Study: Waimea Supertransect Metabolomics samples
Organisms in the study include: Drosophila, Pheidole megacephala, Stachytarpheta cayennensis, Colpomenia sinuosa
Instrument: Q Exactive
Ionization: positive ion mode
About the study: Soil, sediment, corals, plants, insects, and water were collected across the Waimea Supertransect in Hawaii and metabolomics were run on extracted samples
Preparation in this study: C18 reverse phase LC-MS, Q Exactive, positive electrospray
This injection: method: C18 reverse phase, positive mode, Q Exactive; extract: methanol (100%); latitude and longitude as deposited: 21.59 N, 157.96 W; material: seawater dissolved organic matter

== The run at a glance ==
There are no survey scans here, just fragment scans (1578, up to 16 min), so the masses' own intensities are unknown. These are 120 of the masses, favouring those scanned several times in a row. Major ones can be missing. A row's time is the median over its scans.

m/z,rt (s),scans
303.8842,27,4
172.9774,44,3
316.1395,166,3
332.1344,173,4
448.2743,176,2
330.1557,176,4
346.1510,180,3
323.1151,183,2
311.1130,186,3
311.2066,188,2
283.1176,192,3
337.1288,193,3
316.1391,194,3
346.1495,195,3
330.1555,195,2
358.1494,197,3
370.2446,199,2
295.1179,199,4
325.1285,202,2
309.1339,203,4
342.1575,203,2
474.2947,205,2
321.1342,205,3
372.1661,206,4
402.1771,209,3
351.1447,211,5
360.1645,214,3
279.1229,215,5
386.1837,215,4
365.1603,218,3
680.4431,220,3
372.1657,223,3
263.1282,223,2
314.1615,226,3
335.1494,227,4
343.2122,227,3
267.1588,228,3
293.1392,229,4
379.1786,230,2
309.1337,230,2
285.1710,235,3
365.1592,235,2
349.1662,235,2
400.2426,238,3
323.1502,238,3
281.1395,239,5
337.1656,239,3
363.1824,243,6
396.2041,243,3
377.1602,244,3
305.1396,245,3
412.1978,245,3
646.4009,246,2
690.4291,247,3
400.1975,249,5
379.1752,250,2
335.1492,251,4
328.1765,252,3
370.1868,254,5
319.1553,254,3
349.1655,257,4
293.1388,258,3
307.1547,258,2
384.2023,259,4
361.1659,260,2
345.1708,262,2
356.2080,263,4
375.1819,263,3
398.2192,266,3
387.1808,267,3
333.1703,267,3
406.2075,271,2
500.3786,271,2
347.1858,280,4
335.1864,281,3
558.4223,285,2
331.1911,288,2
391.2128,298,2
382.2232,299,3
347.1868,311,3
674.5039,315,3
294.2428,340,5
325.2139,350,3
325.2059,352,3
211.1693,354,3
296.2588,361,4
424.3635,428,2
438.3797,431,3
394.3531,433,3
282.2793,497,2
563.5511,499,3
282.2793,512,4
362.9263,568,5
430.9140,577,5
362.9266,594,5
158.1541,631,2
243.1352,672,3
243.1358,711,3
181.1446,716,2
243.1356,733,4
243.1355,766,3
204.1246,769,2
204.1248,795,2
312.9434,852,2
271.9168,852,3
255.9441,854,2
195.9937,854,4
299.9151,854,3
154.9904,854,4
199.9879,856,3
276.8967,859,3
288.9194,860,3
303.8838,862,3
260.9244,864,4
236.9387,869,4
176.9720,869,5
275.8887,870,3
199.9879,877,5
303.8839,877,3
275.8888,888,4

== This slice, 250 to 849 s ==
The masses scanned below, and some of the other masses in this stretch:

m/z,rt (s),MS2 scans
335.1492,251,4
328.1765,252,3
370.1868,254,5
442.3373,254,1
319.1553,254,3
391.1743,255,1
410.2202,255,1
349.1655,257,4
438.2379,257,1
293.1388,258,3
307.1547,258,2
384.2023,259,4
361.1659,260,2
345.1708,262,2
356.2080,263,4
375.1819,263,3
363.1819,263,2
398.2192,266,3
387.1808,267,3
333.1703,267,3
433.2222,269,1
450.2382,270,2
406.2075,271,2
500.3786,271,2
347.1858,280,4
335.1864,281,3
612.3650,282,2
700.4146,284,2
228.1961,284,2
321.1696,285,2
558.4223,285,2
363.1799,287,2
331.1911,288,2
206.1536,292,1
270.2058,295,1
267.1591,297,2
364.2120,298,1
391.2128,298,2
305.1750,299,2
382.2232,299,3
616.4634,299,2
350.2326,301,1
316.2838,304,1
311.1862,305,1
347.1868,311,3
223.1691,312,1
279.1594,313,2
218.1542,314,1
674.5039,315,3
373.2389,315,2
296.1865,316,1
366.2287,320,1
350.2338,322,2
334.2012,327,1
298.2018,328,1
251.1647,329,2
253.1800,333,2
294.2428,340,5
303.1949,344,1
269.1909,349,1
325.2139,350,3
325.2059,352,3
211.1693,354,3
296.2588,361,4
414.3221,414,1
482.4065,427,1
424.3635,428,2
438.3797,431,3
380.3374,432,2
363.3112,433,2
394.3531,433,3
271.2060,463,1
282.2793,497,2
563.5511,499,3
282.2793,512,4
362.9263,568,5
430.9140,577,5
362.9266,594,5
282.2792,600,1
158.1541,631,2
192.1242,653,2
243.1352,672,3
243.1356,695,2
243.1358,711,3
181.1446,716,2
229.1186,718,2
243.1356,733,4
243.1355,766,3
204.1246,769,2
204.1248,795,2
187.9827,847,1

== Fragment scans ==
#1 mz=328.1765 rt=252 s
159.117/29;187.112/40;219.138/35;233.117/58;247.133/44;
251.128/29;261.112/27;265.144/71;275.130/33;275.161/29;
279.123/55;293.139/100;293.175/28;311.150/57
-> Likely formula C16H22O6 ([M+NH4]+, ion C16H26NO6+). (p = 0.96).
Peak assignments: 159.117 = C12H15+; 187.112 = C13H15O+; 219.138 = C14H19O2+; 233.117 = C14H17O3+; 247.133 = C15H19O3+; 251.128 = C14H19O4+ loss of C2H7NO2; 261.112 = C15H17O4+; 265.144 = C15H21O4+ loss of CH5NO2; 275.130 = C16H19O4+ loss of 2 H2O + NH3; 279.123 = C15H19O5+; 293.139 = C16H21O5+ loss of H2O + NH3; 311.150 = C16H23O6+ loss of NH3

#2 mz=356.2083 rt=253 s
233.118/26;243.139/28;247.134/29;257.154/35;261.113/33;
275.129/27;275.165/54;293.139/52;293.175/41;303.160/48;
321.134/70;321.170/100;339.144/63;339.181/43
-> Likely formula C18H26O6 ([M+NH4]+, ion C18H30NO6+). (p = 0.98).
Peak assignments: 243.139 = C16H19O2+; 247.134 = C15H19O3+; 257.154 = C17H21O2+; 261.113 = C15H17O4+; 275.129 = C16H19O4+; 275.165 = C17H23O3+; 293.139 = C16H21O5+; 293.175 = C17H25O4+ loss of CH5NO2; 303.160 = C18H23O4+ loss of 2 H2O + NH3; 321.170 = C18H25O5+ loss of H2O + NH3; 339.181 = C18H27O6+ loss of NH3

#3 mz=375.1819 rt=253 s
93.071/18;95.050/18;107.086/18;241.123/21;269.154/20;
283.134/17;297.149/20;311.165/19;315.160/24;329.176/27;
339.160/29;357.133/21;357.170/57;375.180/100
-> Likely formula C21H26O6 ([M+H]+, ion C21H27O6+). (p = 0.81).
Structure candidates for C21H26O6 [M+H]+, most likely first: 0.14 2-Desmethylquassin, COC1=C(C)C2CC(=O)OC3CC4C(C)C=C(O)C(=O)C4(C)C(C1=O)C32C; 0.05 COC1=CC(C)C2CC3OC(=O)CC4C(C)=C(O)C(=O)C(C2(C)C1=O)C34C; 0.81 other
Peak assignments: 93.071 = C7H9+; 95.050 = C6H7O+; 107.086 = C8H11+; 241.123 = C16H17O2+; 269.154 = C18H21O2+; 283.134 = C18H19O3+ loss of C3H8O3; 297.149 = C19H21O3+ loss of C2H6O3; 311.165 = C20H23O3+ loss of CH2O2 + H2O; 315.160 = C19H23O4+ loss of C2H4O2; 329.176 = C20H25O4+ loss of CH2O2; 339.160 = C21H23O4+ loss of 2 H2O; 357.170 = C21H25O5+ loss of H2O; 375.180 = C21H27O6+ precursor

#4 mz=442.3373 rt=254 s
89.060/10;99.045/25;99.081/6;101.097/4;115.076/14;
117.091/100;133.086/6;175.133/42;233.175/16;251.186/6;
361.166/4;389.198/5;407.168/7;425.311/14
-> Tentatively PPG (7), CC(O)COC(C)COC(C)COC(C)COC(C)COC(C)COC(C)CO (C21H44O8, [M+NH4]+). (p = 0.64).
Structure candidates for C21H44O8 [M+NH4]+, most likely first: 0.64 PPG (7), CC(O)COC(C)COC(C)COC(C)COC(C)COC(C)COC(C)CO; 0.04 CC(O)COCC(C)OCC(C)OCC(C)OCC(C)OCC(C)OCC(C)O; 0.32 other
Peak assignments: 89.060 = C4H9O2+; 99.045 = C5H7O2+; 99.081 = C6H11O+; 115.076 = C6H11O2+; 117.091 = C6H13O2+; 133.086 = C6H13O3+; 175.133 = C9H19O3+; 233.175 = C12H25O4+; 251.186 = C12H27O5+; 425.311 = C21H45O8+ loss of NH3

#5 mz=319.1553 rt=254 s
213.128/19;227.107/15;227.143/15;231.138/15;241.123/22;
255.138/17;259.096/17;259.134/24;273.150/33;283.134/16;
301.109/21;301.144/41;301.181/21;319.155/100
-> Ion formula C18H23O5+; adduct and structure open. (p = 1.00).
Peak assignments: 213.128 = C15H17O+; 227.107 = C15H15O2+ loss of C3H8O3; 227.143 = C16H19O+ loss of C2H4O4; 231.138 = C15H19O2+ loss of C3H4O3; 241.123 = C16H17O2+ loss of C2H6O3; 255.138 = C17H19O2+ loss of CH2O2 + H2O; 259.096 = C15H15O4+ loss of C3H8O; 259.134 = C16H19O3+ loss of C2H4O2; 273.150 = C17H21O3+ loss of CH2O2; 283.134 = C18H19O3+ loss of 2 H2O; 301.144 = C18H21O4+ loss of H2O; 319.155 = C18H23O5+ precursor

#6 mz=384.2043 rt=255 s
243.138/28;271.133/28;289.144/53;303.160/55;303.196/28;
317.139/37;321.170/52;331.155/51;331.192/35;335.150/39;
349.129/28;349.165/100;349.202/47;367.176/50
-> Likely formula C19H26O7 ([M+NH4]+, ion C19H30NO7+). (p = 0.96).
Peak assignments: 243.138 = C16H19O2+; 271.133 = C17H19O3+; 289.144 = C17H21O4+; 303.160 = C18H23O4+; 317.139 = C18H21O5+; 321.170 = C18H25O5+ loss of CH5NO2; 331.155 = C19H23O5+ loss of 2 H2O + NH3; 335.150 = C18H23O6+; 349.165 = C19H25O6+ loss of H2O + NH3; 367.176 = C19H27O7+ loss of NH3

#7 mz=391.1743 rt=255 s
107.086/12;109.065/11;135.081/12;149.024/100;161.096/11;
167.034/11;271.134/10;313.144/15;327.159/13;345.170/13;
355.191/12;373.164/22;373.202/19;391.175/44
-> Likely formula C21H26O7 ([M+H]+, ion C21H27O7+). (p = 0.76).
Peak assignments: 107.086 = C8H11+; 109.065 = C7H9O+; 135.081 = C9H11O+; 149.024 = C8H5O3+; 161.096 = C11H13O+; 167.034 = C8H7O4+; 271.134 = C17H19O3+; 313.144 = C19H21O4+ loss of C2H6O3; 327.159 = C20H23O4+ loss of CH2O2 + H2O; 345.170 = C20H25O5+ loss of CH2O2; 373.164 = C21H25O6+ loss of H2O; 391.175 = C21H27O7+ precursor

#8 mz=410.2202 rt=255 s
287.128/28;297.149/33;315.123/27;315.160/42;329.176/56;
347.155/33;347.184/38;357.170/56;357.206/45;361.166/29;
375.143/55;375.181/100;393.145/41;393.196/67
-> Likely formula C21H28O7 ([M+NH4]+, ion C21H32NO7+). This scan alone may not settle the call. (p = 0.88).
Peak assignments: 297.149 = C19H21O3+; 315.123 = C18H19O5+; 315.160 = C19H23O4+; 329.176 = C20H25O4+; 357.170 = C21H25O5+ loss of 2 H2O + NH3; 361.166 = C20H25O6+; 375.181 = C21H27O6+ loss of H2O + NH3

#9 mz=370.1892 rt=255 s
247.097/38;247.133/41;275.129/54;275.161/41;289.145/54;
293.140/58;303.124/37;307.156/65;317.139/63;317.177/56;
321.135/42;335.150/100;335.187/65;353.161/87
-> Likely formula C18H24O7 ([M+NH4]+, ion C18H28NO7+). (p = 0.96).
Peak assignments: 247.133 = C15H19O3+; 275.129 = C16H19O4+; 289.145 = C17H21O4+; 293.140 = C16H21O5+ loss of C2H7NO2; 303.124 = C17H19O5+; 307.156 = C17H23O5+ loss of CH5NO2; 317.139 = C18H21O5+ loss of 2 H2O + NH3; 321.135 = C17H21O6+; 335.150 = C18H23O6+ loss of H2O + NH3; 353.161 = C18H25O7+ loss of NH3

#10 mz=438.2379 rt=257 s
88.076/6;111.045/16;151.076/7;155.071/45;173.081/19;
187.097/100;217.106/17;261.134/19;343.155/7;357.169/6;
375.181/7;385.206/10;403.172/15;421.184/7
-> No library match. No confident formula. Small ions: 88.076 C4H10NO+.

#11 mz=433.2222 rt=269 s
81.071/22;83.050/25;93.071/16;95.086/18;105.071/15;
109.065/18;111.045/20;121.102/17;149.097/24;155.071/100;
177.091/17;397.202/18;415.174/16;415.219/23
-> Best ion formula, uncertain: C24H33O7+. (p = 0.84).
Peak assignments: 81.071 = C6H9+; 83.050 = C5H7O+; 93.071 = C7H9+; 95.086 = C7H11+; 105.071 = C8H9+; 109.065 = C7H9O+; 111.045 = C6H7O2+; 121.102 = C9H13+; 149.097 = C10H13O+; 155.071 = C8H11O3+; 177.091 = C11H13O2+; 397.202 = C24H29O5+ loss of 2 H2O

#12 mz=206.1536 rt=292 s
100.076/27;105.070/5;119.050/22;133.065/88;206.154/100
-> Likely formula C13H19NO ([M+H]+, ion C13H20NO+). (p = 0.99). Likely class: Benzene and substituted derivatives.
Peak assignments: 100.076 = C5H10NO+; 105.070 = C8H9+; 119.050 = C8H7O+ loss of C5H13N; 133.065 = C9H9O+ loss of C4H11N; 206.154 = C13H20NO+ precursor

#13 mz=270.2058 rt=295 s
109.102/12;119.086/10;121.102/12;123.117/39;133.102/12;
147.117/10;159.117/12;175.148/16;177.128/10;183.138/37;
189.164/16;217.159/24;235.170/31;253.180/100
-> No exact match. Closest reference: 5-(1,2,4a,5-tetramethyl-7-oxo-3,4,8,8a-tetrahydro-2H-naphthalen-1-yl)-3-methylpentanoic acid, CC1=CC(=O)CC2C1(C)CCC(C)C2(C)CCC(C)CC(=O)O ([M+NH4]+ 338.2690), shifted by -68.0626 (-C5H8). Ion C15H28NO3+, neutral C15H24O3. Treat the relationship as a lead only.
Peak assignments: 109.102 = C8H13+; 119.086 = C9H11+; 121.102 = C9H13+; 123.117 = C9H15+; 133.102 = C10H13+; 147.117 = C11H15+; 159.117 = C12H15+; 175.148 = C13H19+; 177.128 = C12H17O+; 189.164 = C14H21+; 217.159 = C15H21O+ loss of 2 H2O + NH3; 235.170 = C15H23O2+ loss of H2O + NH3; 253.180 = C15H25O3+ loss of NH3

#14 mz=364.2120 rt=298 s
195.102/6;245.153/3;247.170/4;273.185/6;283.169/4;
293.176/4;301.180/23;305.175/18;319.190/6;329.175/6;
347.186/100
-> Likely formula C20H26O5 ([M+NH4]+, ion C20H30NO5+). (p = 0.88).
Peak assignments: 195.102 = C11H15O3+; 273.185 = C18H25O2+ loss of C2H5NO3; 283.169 = C19H23O2+; 293.176 = C17H25O4+ loss of C3H5NO; 301.180 = C19H25O3+ loss of CH5NO2; 305.175 = C18H25O4+ loss of C2H5NO; 319.190 = C19H27O4+ loss of CH3NO; 329.175 = C20H25O4+ loss of H2O + NH3; 347.186 = C20H27O5+ loss of NH3

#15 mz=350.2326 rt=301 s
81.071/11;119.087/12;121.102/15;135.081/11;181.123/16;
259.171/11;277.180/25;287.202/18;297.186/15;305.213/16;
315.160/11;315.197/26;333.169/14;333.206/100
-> Likely formula C20H28O4 ([M+NH4]+, ion C20H32NO4+). (p = 0.92).
Peak assignments: 81.071 = C6H9+; 119.087 = C9H11+; 121.102 = C9H13+; 135.081 = C9H11O+; 181.123 = C11H17O2+; 259.171 = C17H23O2+ loss of C3H9NO2; 277.180 = C17H25O3+ loss of C3H7NO; 287.202 = C19H27O2+ loss of CH5NO2; 297.186 = C20H25O2+ loss of 2 H2O + NH3; 305.213 = C19H29O3+ loss of CH3NO; 315.197 = C20H27O3+ loss of H2O + NH3; 333.206 = C20H29O4+ loss of NH3

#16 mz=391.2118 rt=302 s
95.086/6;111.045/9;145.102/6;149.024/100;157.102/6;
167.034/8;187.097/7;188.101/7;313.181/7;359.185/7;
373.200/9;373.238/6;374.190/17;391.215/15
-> Ion formula C22H31O6+; adduct and structure open. (p = 1.00).
Peak assignments: 95.086 = C7H11+; 111.045 = C6H7O2+; 145.102 = C11H13+; 149.024 = C8H5O3+; 157.102 = C12H13+; 167.034 = C8H7O4+; 187.097 = C9H15O4+; 313.181 = C20H25O3+ loss of C2H6O3; 359.185 = C21H27O5+ loss of CH4O; 391.215 = C22H31O6+ precursor

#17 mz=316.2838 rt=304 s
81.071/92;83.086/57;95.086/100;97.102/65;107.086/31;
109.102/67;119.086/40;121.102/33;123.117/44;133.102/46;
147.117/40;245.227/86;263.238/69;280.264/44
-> Ion formula C18H38NO3+; adduct and structure open. (p = 1.00).
Peak assignments: 81.071 = C6H9+; 83.086 = C6H11+; 95.086 = C7H11+; 97.102 = C7H13+; 107.086 = C8H11+; 109.102 = C8H13+; 119.086 = C9H11+; 121.102 = C9H13+; 123.117 = C9H15+; 133.102 = C10H13+; 147.117 = C11H15+; 245.227 = C18H29+; 263.238 = C18H31O+ loss of 2 H2O + NH3; 280.264 = C18H34NO+ loss of 2 H2O

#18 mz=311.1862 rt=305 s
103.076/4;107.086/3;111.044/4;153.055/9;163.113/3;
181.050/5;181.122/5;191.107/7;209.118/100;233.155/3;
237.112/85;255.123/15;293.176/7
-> Best ion formula, uncertain: C17H27O5+. (p = 0.83).
Peak assignments: 111.044 = C6H7O2+; 153.055 = C8H9O3+; 181.050 = C9H9O4+; 181.122 = C11H17O2+; 191.107 = C12H15O2+; 209.118 = C12H17O3+; 237.112 = C13H17O4+ loss of C4H10O; 255.123 = C13H19O5+ loss of C4H8; 293.176 = C17H25O4+ loss of H2O

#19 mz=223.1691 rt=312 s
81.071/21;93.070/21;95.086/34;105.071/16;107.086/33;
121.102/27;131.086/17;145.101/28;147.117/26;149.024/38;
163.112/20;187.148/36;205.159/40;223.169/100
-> Likely formula C14H22O2 ([M+H]+, ion C14H23O2+). (p = 0.75).
Peak assignments: 81.071 = C6H9+; 93.070 = C7H9+; 95.086 = C7H11+; 105.071 = C8H9+; 107.086 = C8H11+; 121.102 = C9H13+; 145.101 = C11H13+; 147.117 = C11H15+ loss of C3H8O2; 163.112 = C11H15O+ loss of C3H8O; 187.148 = C14H19+ loss of 2 H2O; 205.159 = C14H21O+ loss of H2O; 223.169 = C14H23O2+ precursor

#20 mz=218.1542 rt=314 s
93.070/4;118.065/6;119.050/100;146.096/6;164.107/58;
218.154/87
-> Likely formula C14H19NO ([M+H]+, ion C14H20NO+). (p = 0.98). Likely class: Benzene and substituted derivatives.
Peak assignments: 93.070 = C7H9+; 118.065 = C8H8N+; 119.050 = C8H7O+ loss of C6H13N; 146.096 = C10H12N+ loss of C4H8O; 164.107 = C10H14NO+ loss of C4H6; 218.154 = C14H20NO+ precursor

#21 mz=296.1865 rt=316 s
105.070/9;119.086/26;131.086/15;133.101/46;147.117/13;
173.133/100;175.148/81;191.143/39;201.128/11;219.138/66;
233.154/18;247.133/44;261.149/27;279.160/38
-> Likely formula C16H22O4 ([M+NH4]+, ion C16H26NO4+). (p = 0.99).
Peak assignments: 105.070 = C8H9+; 119.086 = C9H11+; 131.086 = C10H11+; 133.101 = C10H13+; 147.117 = C11H15+; 173.133 = C13H17+; 175.148 = C13H19+; 191.143 = C13H19O+; 201.128 = C14H17O+; 219.138 = C14H19O2+ loss of C2H7NO2; 233.154 = C15H21O2+ loss of CH5NO2; 247.133 = C15H19O3+; 261.149 = C16H21O3+ loss of H2O + NH3; 279.160 = C16H23O4+ loss of NH3

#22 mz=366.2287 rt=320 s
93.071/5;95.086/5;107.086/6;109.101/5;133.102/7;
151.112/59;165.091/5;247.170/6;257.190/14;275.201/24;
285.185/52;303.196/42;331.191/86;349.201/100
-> Likely formula C20H28O5 ([M+NH4]+, ion C20H32NO5+). (p = 0.97).
Peak assignments: 93.071 = C7H9+; 95.086 = C7H11+; 107.086 = C8H11+; 109.101 = C8H13+; 133.102 = C10H13+; 151.112 = C10H15O+; 165.091 = C10H13O2+; 247.170 = C16H23O2+; 257.190 = C18H25O+; 275.201 = C18H27O2+ loss of C2H5NO3; 285.185 = C19H25O2+; 303.196 = C19H27O3+ loss of CH5NO2; 331.191 = C20H27O4+ loss of H2O + NH3; 349.201 = C20H29O5+ loss of NH3

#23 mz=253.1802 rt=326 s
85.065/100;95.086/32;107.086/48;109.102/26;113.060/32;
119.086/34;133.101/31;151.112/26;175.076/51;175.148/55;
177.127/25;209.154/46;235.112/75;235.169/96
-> Likely formula C15H24O3 ([M+H]+, ion C15H25O3+). (p = 0.72).
Peak assignments: 85.065 = C5H9O+; 95.086 = C7H11+; 107.086 = C8H11+; 109.102 = C8H13+; 113.060 = C6H9O2+; 119.086 = C9H11+; 133.101 = C10H13+; 151.112 = C10H15O+; 175.148 = C13H19+ loss of C2H6O3; 177.127 = C12H17O+ loss of C3H8O2; 209.154 = C13H21O2+ loss of C2H4O; 235.169 = C15H23O2+ loss of H2O

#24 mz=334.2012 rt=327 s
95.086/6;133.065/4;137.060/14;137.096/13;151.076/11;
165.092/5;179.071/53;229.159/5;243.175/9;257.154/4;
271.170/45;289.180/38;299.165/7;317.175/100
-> Likely formula C19H24O4 ([M+NH4]+, ion C19H28NO4+). (p = 0.95).
Peak assignments: 95.086 = C7H11+; 133.065 = C9H9O+; 137.060 = C8H9O2+; 137.096 = C9H13O+; 151.076 = C9H11O2+; 165.092 = C10H13O2+; 179.071 = C10H11O3+; 229.159 = C16H21O+; 243.175 = C17H23O+ loss of C2H5NO3; 271.170 = C18H23O2+ loss of CH5NO2; 289.180 = C18H25O3+ loss of CH3NO; 299.165 = C19H23O3+ loss of H2O + NH3; 317.175 = C19H25O4+ loss of NH3

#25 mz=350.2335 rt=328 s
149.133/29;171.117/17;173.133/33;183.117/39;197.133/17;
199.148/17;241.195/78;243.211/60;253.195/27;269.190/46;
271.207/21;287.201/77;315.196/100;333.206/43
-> Likely formula C20H28O4 ([M+NH4]+, ion C20H32NO4+). (p = 1.00).
Peak assignments: 149.133 = C11H17+; 171.117 = C13H15+; 173.133 = C13H17+; 183.117 = C14H15+; 199.148 = C15H19+; 241.195 = C18H25+; 243.211 = C18H27+; 253.195 = C19H25+; 269.190 = C19H25O+; 271.207 = C19H27O+ loss of CH5NO3; 287.201 = C19H27O2+ loss of CH5NO2; 315.196 = C20H27O3+ loss of H2O + NH3; 333.206 = C20H29O4+ loss of NH3

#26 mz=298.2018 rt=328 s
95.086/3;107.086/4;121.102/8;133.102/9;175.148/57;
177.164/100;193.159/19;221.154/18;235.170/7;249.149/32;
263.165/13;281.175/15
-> Likely formula C16H24O4 ([M+NH4]+, ion C16H28NO4+). (p = 0.99).
Structure candidates for C16H24O4 [M+NH4]+, most likely first: 0.16 COC(=O)C1C2C(=O)OC3C2CC1C3(C(C)C)C(C)C; 0.84 other
Peak assignments: 121.102 = C9H13+; 133.102 = C10H13+; 175.148 = C13H19+; 177.164 = C13H21+; 193.159 = C13H21O+; 221.154 = C14H21O2+ loss of C2H7NO2; 235.170 = C15H23O2+ loss of CH5NO2; 249.149 = C15H21O3+; 263.165 = C16H23O3+ loss of H2O + NH3; 281.175 = C16H25O4+ loss of NH3

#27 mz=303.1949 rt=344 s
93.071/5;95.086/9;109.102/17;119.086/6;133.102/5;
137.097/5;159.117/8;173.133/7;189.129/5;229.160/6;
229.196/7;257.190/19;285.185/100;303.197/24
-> Ion formula C19H27O3+; adduct and structure open. (p = 0.99).
Peak assignments: 93.071 = C7H9+; 95.086 = C7H11+; 109.102 = C8H13+; 119.086 = C9H11+; 133.102 = C10H13+; 137.097 = C9H13O+; 159.117 = C12H15+; 173.133 = C13H17+; 189.129 = C13H17O+; 229.160 = C16H21O+ loss of C3H6O2; 229.196 = C17H25+ loss of C2H2O3; 257.190 = C18H25O+ loss of CH2O2; 285.185 = C19H25O2+ loss of H2O; 303.197 = C19H27O3+ precursor

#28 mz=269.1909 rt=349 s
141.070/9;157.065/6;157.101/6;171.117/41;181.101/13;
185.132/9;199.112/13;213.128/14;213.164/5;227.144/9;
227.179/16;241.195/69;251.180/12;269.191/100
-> Ion formula C19H25O+; adduct and structure open. (p = 1.00).
Peak assignments: 141.070 = C11H9+; 157.065 = C11H9O+; 171.117 = C13H15+ loss of C6H10O; 181.101 = C14H13+ loss of C5H12O; 185.132 = C14H17+ loss of C5H8O; 199.112 = C14H15O+ loss of C5H10; 213.128 = C15H17O+ loss of C4H8; 213.164 = C16H21+ loss of C3H4O; 227.144 = C16H19O+ loss of C3H6; 227.179 = C17H23+ loss of C2H2O; 241.195 = C18H25+ loss of CO; 251.180 = C19H23+ loss of H2O; 269.191 = C19H25O+ precursor

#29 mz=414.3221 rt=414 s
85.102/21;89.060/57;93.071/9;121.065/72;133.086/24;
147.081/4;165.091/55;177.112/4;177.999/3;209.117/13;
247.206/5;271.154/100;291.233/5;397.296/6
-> Ion formula C23H44NO5+; adduct and structure open. (p = 1.00).
Peak assignments: 85.102 = C6H13+; 93.071 = C7H9+; 121.065 = C8H9O+; 147.081 = C10H11O+; 165.091 = C10H13O2+; 209.117 = C12H17O3+; 271.154 = C14H23O5+; 397.296 = C23H41O5+ loss of NH3

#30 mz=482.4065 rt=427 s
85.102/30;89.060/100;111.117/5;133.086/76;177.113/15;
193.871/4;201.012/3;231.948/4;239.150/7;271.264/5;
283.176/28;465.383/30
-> Likely formula C25H52O7 ([M+NH4]+, ion C25H56NO7+). (p = 0.97). Likely class: Organooxygen compounds.
Peak assignments: 85.102 = C6H13+; 111.117 = C8H15+; 239.150 = C10H23O6+; 283.176 = C12H27O7+; 465.383 = C25H53O7+ loss of NH3

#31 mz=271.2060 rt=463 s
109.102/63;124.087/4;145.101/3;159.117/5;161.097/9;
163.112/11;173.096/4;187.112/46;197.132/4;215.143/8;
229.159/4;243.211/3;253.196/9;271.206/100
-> Ion formula C19H27O+; adduct and structure open. (p = 1.00).
Peak assignments: 109.102 = C8H13+; 145.101 = C11H13+; 159.117 = C12H15+; 161.097 = C11H13O+; 163.112 = C11H15O+; 173.096 = C12H13O+ loss of C7H14; 187.112 = C13H15O+ loss of C6H12; 215.143 = C15H19O+ loss of C4H8; 229.159 = C16H21O+ loss of C3H6; 243.211 = C18H27+ loss of CO; 253.196 = C19H25+ loss of H2O; 271.206 = C19H27O+ precursor

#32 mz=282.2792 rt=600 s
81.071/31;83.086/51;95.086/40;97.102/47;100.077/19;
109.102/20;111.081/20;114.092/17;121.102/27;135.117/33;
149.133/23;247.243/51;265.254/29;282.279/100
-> A weak lead: FA 18:1 amide, C18H35NO, [M+H]+. (p = 0.52).
Peak assignments: 81.071 = C6H9+; 83.086 = C6H11+; 95.086 = C7H11+; 97.102 = C7H13+; 100.077 = C5H10NO+; 109.102 = C8H13+; 111.081 = C7H11O+; 114.092 = C6H12NO+; 121.102 = C9H13+; 135.117 = C10H15+; 149.133 = C11H17+; 247.243 = C18H31+ loss of H2O + NH3; 265.254 = C18H33O+ loss of NH3; 282.279 = C18H36NO+ precursor

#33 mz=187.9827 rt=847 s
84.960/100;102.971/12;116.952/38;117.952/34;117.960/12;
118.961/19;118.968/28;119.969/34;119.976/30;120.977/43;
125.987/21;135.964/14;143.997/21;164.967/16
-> Likely inorganic or metal-containing ion. (p = 0.80)

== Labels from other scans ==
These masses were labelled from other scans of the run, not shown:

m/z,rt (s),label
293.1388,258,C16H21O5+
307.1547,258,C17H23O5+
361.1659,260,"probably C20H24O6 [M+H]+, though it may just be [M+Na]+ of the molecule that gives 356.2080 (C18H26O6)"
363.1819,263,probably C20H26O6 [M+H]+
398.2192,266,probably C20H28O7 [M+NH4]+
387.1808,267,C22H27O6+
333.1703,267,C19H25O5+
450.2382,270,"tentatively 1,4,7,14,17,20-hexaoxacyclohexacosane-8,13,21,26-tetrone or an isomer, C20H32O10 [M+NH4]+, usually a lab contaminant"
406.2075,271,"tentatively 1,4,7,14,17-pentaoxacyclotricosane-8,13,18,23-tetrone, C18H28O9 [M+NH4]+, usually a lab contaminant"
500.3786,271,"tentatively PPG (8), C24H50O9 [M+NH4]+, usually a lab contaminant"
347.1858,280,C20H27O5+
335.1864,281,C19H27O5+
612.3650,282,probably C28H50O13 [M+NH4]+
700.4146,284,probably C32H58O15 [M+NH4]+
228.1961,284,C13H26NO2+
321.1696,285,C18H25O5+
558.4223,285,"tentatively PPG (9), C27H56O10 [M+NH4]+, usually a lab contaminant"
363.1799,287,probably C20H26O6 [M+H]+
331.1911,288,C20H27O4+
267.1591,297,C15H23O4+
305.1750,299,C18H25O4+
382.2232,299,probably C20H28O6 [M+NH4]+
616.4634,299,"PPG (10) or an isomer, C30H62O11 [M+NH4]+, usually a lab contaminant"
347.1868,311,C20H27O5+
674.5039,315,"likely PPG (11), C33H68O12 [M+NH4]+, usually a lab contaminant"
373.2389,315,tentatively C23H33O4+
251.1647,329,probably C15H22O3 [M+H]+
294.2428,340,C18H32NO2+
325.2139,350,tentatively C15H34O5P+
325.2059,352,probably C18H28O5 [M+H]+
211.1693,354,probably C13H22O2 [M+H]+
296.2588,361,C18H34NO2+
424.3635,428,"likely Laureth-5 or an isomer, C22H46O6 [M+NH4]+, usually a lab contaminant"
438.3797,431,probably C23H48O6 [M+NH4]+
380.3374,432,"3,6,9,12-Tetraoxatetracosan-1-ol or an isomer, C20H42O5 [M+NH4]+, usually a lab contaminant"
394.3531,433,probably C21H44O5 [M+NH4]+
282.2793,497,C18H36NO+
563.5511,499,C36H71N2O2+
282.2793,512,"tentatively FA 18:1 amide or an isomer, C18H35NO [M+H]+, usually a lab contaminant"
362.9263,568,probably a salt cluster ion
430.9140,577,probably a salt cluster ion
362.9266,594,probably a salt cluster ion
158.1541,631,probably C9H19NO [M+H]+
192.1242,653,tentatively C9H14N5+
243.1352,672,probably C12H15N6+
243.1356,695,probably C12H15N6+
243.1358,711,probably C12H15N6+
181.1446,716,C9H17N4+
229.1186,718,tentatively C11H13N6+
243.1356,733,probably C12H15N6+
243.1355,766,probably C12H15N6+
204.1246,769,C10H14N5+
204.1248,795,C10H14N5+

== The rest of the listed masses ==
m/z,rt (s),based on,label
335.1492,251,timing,probably [M+H-H2O]+ of the molecule that gives 370.1868 (C18H24O7)
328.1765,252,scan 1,probably C16H22O6 [M+NH4]+
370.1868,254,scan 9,probably C18H24O7 [M+NH4]+
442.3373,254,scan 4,"tentatively PPG (7), C21H44O8 [M+NH4]+, usually a lab contaminant"
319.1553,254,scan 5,C18H23O5+
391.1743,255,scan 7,probably C21H26O7 [M+H]+
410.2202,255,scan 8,probably C21H28O7 [M+NH4]+
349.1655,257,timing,probably [M+H-H2O]+ of the molecule that gives 384.2023 (C19H26O7)
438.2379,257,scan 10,no label
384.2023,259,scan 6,probably C19H26O7 [M+NH4]+
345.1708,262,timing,probably [M+H-H2O]+ of the molecule that gives 363.1819 (C20H26O6)
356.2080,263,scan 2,probably C18H26O6 [M+NH4]+
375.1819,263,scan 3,probably C21H26O6 [M+H]+
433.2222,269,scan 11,tentatively C24H33O7+
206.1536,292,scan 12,probably C13H19NO [M+H]+
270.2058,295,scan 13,probably C15H24O3 [M+NH4]+
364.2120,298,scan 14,probably C20H26O5 [M+NH4]+
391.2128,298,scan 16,C22H31O6+
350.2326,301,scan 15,probably C20H28O4 [M+NH4]+
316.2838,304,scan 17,C18H38NO3+
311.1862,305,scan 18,tentatively C17H27O5+
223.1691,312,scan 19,probably C14H22O2 [M+H]+
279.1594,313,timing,probably [M+H]+ of the molecule that gives 296.1865 (C16H22O4)
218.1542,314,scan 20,probably C14H19NO [M+H]+
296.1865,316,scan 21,probably C16H22O4 [M+NH4]+
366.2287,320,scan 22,probably C20H28O5 [M+NH4]+
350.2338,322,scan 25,probably C20H28O4 [M+NH4]+
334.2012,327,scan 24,probably C19H24O4 [M+NH4]+
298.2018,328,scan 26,probably C16H24O4 [M+NH4]+
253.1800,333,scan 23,probably C15H24O3 [M+H]+
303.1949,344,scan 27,C19H27O3+
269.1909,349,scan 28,C19H25O+
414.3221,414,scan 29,C23H44NO5+
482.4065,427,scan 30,probably C25H52O7 [M+NH4]+
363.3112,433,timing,"probably [M+H]+ of the molecule that gives 380.3374 (3,6,9,12-Tetraoxatetracosan-1-ol or an isomer), usually a lab contaminant"
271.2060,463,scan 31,C19H27O+
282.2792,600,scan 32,"tentatively FA 18:1 amide, C18H35NO [M+H]+, usually a lab contaminant"
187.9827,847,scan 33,probably an inorganic or metal-containing ion

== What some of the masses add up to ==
- At 254 s, 2 masses probably come from one molecule, C18H24O7: 370.1868 [M+NH4]+ and 335.1492 [M+H-H2O]+.
- At 259 s, 2 masses probably come from one molecule, C19H26O7: 384.2023 [M+NH4]+ and 349.1655 [M+H-H2O]+.
- At 263 s, 2 masses probably come from one molecule, C20H26O6: 363.1819 [M+H]+ and 345.1708 [M+H-H2O]+.
- At 316 s, 2 masses probably come from one molecule, C16H22O4: 296.1865 [M+NH4]+ and 279.1594 [M+H]+.
- At 432 s, 2 masses probably come from one molecule, 3,6,9,12-Tetraoxatetracosan-1-ol or an isomer (C20H42O5), usually a lab contaminant: 380.3374 [M+NH4]+ and 363.3112 [M+H]+.